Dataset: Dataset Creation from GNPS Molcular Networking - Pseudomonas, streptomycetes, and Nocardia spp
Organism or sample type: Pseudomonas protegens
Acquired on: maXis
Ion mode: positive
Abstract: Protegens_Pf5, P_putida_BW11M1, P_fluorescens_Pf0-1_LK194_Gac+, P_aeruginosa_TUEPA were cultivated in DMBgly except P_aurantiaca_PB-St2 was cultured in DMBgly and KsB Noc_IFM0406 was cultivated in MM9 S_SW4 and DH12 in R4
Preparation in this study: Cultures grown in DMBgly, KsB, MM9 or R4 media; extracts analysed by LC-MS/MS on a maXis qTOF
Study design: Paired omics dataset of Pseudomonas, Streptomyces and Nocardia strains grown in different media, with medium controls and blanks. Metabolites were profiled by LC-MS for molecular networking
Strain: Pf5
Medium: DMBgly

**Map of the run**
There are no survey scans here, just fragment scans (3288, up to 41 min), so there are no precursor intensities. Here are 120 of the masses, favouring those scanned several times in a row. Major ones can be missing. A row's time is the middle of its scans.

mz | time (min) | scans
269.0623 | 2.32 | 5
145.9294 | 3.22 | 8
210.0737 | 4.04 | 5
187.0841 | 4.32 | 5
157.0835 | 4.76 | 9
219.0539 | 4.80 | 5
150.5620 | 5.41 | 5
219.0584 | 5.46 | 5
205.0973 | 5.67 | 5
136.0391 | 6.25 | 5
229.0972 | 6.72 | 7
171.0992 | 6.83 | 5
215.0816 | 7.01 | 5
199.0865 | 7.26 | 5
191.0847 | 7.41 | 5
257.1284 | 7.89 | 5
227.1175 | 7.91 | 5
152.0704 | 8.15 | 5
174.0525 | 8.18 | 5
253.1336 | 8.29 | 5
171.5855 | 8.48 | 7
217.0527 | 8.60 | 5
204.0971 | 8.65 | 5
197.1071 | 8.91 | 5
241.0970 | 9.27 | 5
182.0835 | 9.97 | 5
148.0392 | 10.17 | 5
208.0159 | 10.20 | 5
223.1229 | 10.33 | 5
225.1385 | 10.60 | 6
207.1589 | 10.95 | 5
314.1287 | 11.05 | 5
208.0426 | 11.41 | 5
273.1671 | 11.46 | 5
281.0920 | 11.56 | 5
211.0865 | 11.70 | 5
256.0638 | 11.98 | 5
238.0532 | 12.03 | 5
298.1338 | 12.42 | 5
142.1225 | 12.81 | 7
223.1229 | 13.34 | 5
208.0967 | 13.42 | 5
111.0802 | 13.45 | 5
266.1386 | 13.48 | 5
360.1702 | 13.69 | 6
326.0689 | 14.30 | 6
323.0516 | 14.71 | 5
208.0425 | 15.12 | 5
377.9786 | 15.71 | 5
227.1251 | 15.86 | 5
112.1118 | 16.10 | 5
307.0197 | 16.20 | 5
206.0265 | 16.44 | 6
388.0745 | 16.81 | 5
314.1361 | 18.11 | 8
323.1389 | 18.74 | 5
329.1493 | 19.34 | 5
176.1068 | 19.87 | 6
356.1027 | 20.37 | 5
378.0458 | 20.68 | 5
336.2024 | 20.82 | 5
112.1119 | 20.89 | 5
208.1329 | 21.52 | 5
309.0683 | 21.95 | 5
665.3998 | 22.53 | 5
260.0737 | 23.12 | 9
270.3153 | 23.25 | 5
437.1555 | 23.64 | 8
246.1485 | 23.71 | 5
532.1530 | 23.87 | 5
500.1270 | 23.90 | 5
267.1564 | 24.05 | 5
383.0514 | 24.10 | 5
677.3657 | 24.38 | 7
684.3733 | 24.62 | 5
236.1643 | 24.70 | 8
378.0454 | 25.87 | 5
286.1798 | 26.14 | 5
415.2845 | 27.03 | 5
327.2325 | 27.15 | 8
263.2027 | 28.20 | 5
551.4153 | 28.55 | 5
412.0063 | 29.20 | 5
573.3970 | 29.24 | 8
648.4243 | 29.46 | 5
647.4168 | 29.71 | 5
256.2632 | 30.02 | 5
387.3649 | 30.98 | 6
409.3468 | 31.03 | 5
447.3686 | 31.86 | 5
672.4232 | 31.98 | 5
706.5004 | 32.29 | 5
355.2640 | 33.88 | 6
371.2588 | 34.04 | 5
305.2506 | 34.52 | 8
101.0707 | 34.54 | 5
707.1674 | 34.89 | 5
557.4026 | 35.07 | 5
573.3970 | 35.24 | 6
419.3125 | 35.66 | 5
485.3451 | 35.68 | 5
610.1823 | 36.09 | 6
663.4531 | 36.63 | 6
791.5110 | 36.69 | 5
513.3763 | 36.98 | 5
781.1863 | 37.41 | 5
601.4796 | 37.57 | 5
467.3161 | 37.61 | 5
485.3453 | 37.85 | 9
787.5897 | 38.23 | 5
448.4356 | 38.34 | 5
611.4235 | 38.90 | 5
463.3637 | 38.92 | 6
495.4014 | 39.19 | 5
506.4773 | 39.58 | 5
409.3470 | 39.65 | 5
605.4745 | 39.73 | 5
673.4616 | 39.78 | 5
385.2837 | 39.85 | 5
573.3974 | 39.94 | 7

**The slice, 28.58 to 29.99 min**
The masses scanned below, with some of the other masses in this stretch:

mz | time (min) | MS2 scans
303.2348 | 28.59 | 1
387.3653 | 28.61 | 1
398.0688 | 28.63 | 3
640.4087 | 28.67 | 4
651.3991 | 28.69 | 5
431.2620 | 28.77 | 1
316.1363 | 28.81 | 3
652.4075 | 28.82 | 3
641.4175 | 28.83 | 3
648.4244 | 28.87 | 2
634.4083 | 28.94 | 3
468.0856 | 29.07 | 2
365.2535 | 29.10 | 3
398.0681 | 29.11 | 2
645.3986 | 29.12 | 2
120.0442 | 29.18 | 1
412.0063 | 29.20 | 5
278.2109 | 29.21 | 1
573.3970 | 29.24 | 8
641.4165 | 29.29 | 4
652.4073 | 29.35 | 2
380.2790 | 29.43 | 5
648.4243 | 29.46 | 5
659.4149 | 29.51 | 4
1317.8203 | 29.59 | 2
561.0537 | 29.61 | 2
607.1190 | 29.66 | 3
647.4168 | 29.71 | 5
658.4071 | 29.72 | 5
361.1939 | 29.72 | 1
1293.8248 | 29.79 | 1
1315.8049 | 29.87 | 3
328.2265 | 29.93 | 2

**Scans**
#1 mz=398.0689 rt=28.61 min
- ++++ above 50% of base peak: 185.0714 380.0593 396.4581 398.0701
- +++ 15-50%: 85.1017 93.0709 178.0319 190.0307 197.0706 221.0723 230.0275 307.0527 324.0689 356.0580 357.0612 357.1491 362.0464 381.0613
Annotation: Mass differences fit H2O to 380.0593, C2H2O3 to 324.0689. Fragments with one fitting formula: 85.1017 C6H13+.

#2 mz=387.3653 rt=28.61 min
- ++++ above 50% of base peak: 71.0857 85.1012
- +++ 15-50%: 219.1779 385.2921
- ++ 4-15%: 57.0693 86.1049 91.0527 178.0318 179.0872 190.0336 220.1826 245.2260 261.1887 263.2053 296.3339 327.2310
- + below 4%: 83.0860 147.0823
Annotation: Fragments with one fitting formula: 85.1012 C6H13+, 71.0857 C5H11+.

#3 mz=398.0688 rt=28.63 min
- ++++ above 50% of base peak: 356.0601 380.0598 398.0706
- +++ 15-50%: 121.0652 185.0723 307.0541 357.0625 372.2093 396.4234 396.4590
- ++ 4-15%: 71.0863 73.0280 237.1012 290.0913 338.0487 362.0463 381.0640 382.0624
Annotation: Best ion formula, uncertain: C20H16NO6S+.

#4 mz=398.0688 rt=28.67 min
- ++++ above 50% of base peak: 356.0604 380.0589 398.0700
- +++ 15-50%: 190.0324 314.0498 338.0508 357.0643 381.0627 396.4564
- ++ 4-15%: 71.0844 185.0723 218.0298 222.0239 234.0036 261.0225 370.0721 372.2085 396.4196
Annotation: Mass differences fit H2O to 380.0589, C2H2O to 356.0604.

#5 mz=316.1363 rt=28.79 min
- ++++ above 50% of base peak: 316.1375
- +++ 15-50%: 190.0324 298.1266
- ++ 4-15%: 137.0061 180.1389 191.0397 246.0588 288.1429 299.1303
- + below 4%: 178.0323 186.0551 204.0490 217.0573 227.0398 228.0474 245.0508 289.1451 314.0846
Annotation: C18H22NO2S+; most likely C18H21NO2S as [M+H]+. No structure assigned. Confidence 0.94.
Assigned peaks:
137.0061 = C7H5OS+
178.0323 = C9H8NOS+
180.1389 = C11H18NO+
186.0551 = C11H8NO2+
190.0324 = C10H8NOS+
191.0397 = C10H9NOS+•
204.0490 = C11H10NOS+
227.0398 = C13H9NOS+•
228.0474 = C13H10NOS+
245.0508 = C13H11NO2S+•
246.0588 = C13H12NO2S+
288.1429 = C17H22NOS+
298.1266 = C18H20NOS+
316.1375 = precursor

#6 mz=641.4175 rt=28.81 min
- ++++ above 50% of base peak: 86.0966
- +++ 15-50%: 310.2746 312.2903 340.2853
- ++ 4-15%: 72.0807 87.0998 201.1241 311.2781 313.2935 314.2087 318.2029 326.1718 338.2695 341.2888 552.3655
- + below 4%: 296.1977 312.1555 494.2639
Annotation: Fragments with one fitting formula: 86.0966 C5H12N+, 72.0807 C4H10N+. Possible markers: 86.0966 (leucine or isoleucine immonium).

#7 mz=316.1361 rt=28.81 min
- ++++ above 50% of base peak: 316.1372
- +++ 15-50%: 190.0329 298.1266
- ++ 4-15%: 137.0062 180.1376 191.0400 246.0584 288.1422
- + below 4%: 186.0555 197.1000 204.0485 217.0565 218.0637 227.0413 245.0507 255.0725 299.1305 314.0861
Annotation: C18H22NO2S+; most likely C18H21NO2S as [M+H]+. No structure assigned. Confidence 0.95.
Assigned peaks:
137.0062 = C7H5OS+
180.1376 = C11H18NO+
186.0555 = C11H8NO2+
190.0329 = C10H8NOS+
191.0400 = C10H9NOS+•
197.1000 = C11H17OS+
204.0485 = C11H10NOS+
217.0565 = C12H11NOS+•
218.0637 = C12H12NOS+
227.0413 = C13H9NOS+•
245.0507 = C13H11NO2S+•
246.0584 = C13H12NO2S+
288.1422 = C17H22NOS+
298.1266 = C18H20NOS+
316.1372 = precursor

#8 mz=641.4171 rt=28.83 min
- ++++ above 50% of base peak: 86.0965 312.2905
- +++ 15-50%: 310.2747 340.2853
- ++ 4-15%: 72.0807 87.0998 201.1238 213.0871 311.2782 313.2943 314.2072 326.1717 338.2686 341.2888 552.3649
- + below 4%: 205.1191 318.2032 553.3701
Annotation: Fragments with one fitting formula: 86.0965 C5H12N+, 72.0807 C4H10N+. Possible markers: 86.0965 (leucine or isoleucine immonium).

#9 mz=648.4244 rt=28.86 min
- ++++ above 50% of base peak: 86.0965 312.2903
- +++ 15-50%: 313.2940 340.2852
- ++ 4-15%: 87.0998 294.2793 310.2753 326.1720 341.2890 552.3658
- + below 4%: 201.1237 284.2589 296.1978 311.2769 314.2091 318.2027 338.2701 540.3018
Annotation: Tentative formulas, best first: C32H62N3O8S+, score 0.44. Fragments with one fitting formula: 86.0965 C5H12N+. Possible markers: 86.0965 (leucine or isoleucine immonium).

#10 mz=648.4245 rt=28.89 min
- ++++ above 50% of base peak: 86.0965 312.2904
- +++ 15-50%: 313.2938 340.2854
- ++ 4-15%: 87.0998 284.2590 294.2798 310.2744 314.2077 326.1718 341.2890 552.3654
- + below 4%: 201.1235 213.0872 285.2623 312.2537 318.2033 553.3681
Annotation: Tentative formulas, best first: C32H62N3O8S+, score 0.46. Fragments with one fitting formula: 86.0965 C5H12N+. Possible markers: 86.0965 (leucine or isoleucine immonium).

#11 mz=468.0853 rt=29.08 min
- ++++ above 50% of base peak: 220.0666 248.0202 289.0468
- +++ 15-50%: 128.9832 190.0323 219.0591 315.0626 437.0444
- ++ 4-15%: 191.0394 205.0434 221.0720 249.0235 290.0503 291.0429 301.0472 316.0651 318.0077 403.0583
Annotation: C23H22N3O2S3+; most likely C23H21N3O2S3 as [M+H]+. No structure assigned. Confidence 0.99.
Assigned peaks:
128.9832 = C5H5S2+
190.0323 = C10H8NOS+
205.0434 = C10H9N2OS+
219.0591 = C11H11N2OS+
220.0666 = C11H12N2OS+•
248.0202 = C12H10NOS2+
289.0468 = C14H13N2OS2+
301.0472 = C15H13N2OS2+
315.0626 = C16H15N2OS2+
318.0077 = C15H12NOS3+
403.0583 = C22H15N2O2S2+
437.0444 = C22H17N2O2S3+

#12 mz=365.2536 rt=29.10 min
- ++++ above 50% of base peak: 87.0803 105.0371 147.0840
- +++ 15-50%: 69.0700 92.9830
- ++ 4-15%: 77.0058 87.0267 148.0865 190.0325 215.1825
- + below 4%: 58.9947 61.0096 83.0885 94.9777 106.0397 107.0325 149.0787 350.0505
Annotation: Tentative formulas, best first: C19H41O2S2+, score 0.59. If right, neutral C19H40O2S2, [M+H]+. Assuming C19H41O2S2+: peaks explained: 215.1825 C13H27S+, 147.0840 C7H15OS+, 105.0371 C4H9OS+, 92.9830 C2H5S2+, 87.0803 C5H11O+, 87.0267 C4H7S+, 77.0058 C2H5OS+, 69.0700 C5H9+.

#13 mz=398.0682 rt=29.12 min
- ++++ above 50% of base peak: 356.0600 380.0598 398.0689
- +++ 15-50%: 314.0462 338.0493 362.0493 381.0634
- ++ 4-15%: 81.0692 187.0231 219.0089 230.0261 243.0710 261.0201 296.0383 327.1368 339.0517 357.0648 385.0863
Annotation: Mass differences fit H2O to 380.0598, 2 H2O to 362.0493, C2H2O to 356.0600, C2H4O2 to 338.0493.

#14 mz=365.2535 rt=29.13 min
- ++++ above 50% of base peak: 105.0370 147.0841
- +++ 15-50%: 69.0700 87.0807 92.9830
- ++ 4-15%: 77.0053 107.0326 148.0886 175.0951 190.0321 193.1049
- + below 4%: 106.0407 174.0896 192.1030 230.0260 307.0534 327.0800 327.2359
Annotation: Fragments with one fitting formula: 87.0807 C5H11O+, 69.0700 C5H9+.

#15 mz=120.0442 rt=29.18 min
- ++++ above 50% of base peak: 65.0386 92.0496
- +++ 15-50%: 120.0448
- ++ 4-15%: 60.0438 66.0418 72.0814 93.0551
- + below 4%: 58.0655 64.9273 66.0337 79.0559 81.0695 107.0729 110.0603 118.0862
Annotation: Likely 2-Aminobenzoic acid, Nc1ccccc1C(=O)O or a close isomer (C7H7NO2, [M+H-H2O]+). Confidence 0.74.
Assigned peaks:
65.0386 = C5H5+
92.0496 = C6H6N+
120.0448 = precursor
Chance of each structure for C7H7NO2 [M+H-H2O]+:
2-Aminobenzoic acid, Nc1ccccc1C(=O)O (0.47)
other (0.53)

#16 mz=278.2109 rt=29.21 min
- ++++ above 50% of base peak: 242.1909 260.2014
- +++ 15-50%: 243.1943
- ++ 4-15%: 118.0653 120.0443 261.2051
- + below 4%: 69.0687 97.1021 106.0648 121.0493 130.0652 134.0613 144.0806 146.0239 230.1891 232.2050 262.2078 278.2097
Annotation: Composition C17H28NO2+; not identified further. Confidence 0.97.
Assigned peaks:
118.0653 = C8H8N+
120.0443 = C7H6NO+
242.1909 = C17H24N+
260.2014 = C17H26NO+
278.2097 = precursor

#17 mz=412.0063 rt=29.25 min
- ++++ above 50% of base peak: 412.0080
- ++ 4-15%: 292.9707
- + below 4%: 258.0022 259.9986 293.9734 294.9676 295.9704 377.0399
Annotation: [M+H]+ of C20H11Cl2N3OS; a weak lead is Pyonitrin D, Oc1ccccc1-c1nc(-c2nc3c(Cl)cccc3c3c(Cl)c[nH]c23)cs1 or something close to it. Confidence 0.51. Class: Quinolines and derivatives.
Assigned peaks:
292.9707 = C13H7Cl2N2S+
377.0399 = C20H12ClN3OS+•
412.0080 = precursor
Chance of each structure for C20H11Cl2N3OS [M+H]+:
Pyonitrin D, Oc1ccccc1-c1nc(-c2nc3c(Cl)cccc3c3c(Cl)c[nH]c23)cs1 (0.24)
other (0.76)

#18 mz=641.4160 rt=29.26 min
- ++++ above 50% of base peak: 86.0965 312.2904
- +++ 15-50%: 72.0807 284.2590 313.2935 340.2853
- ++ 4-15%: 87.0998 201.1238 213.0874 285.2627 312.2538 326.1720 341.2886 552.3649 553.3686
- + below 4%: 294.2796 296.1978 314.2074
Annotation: Fragments with one fitting formula: 86.0965 C5H12N+, 72.0807 C4H10N+. Possible markers: 86.0965 (leucine or isoleucine immonium).

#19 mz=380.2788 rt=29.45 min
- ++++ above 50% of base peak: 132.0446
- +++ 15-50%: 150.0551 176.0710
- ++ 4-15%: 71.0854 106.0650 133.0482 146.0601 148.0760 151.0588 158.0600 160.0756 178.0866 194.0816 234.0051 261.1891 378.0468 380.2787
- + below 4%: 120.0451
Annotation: C22H38NO4+; most likely C22H37NO4 as [M+H]+. No structure assigned. Confidence 1.00. Class: Benzene and substituted derivatives.
Assigned peaks:
71.0854 = C5H11+
106.0650 = C7H8N+
132.0446 = C8H6NO+
146.0601 = C9H8NO+
148.0760 = C9H10NO+
150.0551 = C8H8NO2+
158.0600 = C10H8NO+
160.0756 = C10H10NO+
176.0710 = C10H10NO2+
178.0866 = C10H12NO2+
194.0816 = C10H12NO3+
380.2787 = precursor
Chance of each structure for C22H37NO4 [M+H]+:
CCCCCCCCCCCCOCC(O)CNc1ccccc1C(=O)O (in silico) (0.16)
other (0.84)

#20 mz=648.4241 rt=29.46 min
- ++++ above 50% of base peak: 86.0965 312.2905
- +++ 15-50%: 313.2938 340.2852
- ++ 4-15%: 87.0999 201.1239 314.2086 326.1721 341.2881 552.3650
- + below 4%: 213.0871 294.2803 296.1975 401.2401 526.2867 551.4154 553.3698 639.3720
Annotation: Tentative formulas, best first: C32H62N3O8S+, score 0.38. Fragments with one fitting formula: 86.0965 C5H12N+. Possible markers: 86.0965 (leucine or isoleucine immonium).

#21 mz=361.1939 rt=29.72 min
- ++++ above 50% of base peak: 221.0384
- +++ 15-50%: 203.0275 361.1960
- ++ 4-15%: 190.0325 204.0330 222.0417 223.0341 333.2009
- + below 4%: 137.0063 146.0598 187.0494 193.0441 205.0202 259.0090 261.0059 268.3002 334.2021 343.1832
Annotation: Tentative formulas, best first: C20H29N2O2S+, score 0.89. If right, neutral C20H28N2O2S, [M+H]+. Assuming C20H29N2O2S+: fragments: 333.2009 C19H29N2OS+, 221.0384 C10H9N2O2S+, 203.0275 C10H7N2OS+, 190.0325 C10H8NOS+.

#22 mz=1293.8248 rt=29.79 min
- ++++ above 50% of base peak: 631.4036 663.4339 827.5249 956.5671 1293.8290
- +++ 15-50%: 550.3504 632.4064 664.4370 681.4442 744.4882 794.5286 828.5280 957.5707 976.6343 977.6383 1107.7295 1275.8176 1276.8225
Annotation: Best ion formula, uncertain: C64H113N10O17+. Confidence 0.80.
Assigned peaks:
1275.8176 = C64H111N10O16+
1276.8225 = C64H112N10O16+•
1293.8290 = precursor

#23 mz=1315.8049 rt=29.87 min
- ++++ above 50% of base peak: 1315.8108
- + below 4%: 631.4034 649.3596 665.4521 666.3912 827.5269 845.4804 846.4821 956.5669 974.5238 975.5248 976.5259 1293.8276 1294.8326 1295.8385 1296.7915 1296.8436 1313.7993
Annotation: Best ion formula, uncertain: C64H112N10NaO17+. This ion alone may not settle the call.

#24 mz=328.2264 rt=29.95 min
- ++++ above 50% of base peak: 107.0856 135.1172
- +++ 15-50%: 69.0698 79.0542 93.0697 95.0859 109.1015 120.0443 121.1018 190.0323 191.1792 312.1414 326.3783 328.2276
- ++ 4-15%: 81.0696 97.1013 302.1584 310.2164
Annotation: C21H30NO2+; most likely C21H29NO2 as [M+H]+. No structure assigned. Confidence 0.86.
Assigned peaks:
69.0698 = C5H9+
79.0542 = C6H7+
81.0696 = C6H9+
93.0697 = C7H9+
95.0859 = C7H11+
97.1013 = C7H13+
107.0856 = C8H11+
109.1015 = C8H13+
120.0443 = C7H6NO+
121.1018 = C9H13+
135.1172 = C10H15+
191.1792 = C14H23+
310.2164 = C21H28NO+
328.2276 = precursor

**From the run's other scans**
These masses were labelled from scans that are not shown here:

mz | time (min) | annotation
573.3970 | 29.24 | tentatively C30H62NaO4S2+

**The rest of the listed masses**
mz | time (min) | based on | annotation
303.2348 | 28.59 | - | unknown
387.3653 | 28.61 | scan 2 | unknown
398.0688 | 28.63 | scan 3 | tentatively C20H16NO6S+
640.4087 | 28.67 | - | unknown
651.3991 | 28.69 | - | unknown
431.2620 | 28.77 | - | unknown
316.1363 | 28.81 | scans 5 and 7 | probably C18H21NO2S [M+H]+
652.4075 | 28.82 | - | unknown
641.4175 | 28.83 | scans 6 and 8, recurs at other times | unknown (perhaps background, or a peak's tail)
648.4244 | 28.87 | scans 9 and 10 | unknown
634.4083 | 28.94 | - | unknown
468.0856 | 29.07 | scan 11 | probably C23H21N3O2S3 [M+H]+
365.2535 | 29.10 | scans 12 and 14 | unknown
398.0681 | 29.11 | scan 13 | unknown
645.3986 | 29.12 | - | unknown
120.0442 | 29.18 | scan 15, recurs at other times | likely 2-Aminobenzoic acid or an isomer, C7H7NO2 [M+H-H2O]+ (perhaps background, or a peak's tail)
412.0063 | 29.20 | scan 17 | tentatively Pyonitrin D or an isomer, C20H11Cl2N3OS [M+H]+
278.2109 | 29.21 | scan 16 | C17H28NO2+
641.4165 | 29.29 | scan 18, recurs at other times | unknown (perhaps background, or a peak's tail)
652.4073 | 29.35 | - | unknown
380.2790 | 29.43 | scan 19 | probably C22H37NO4 [M+H]+
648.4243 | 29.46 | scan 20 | unknown
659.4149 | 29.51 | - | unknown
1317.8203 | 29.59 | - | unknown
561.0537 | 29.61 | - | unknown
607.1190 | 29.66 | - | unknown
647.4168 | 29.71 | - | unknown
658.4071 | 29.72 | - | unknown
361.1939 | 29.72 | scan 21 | unknown
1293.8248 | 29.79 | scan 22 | tentatively C64H113N10O17+
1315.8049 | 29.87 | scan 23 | tentatively C64H112N10NaO17+
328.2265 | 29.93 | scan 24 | probably C21H29NO2 [M+H]+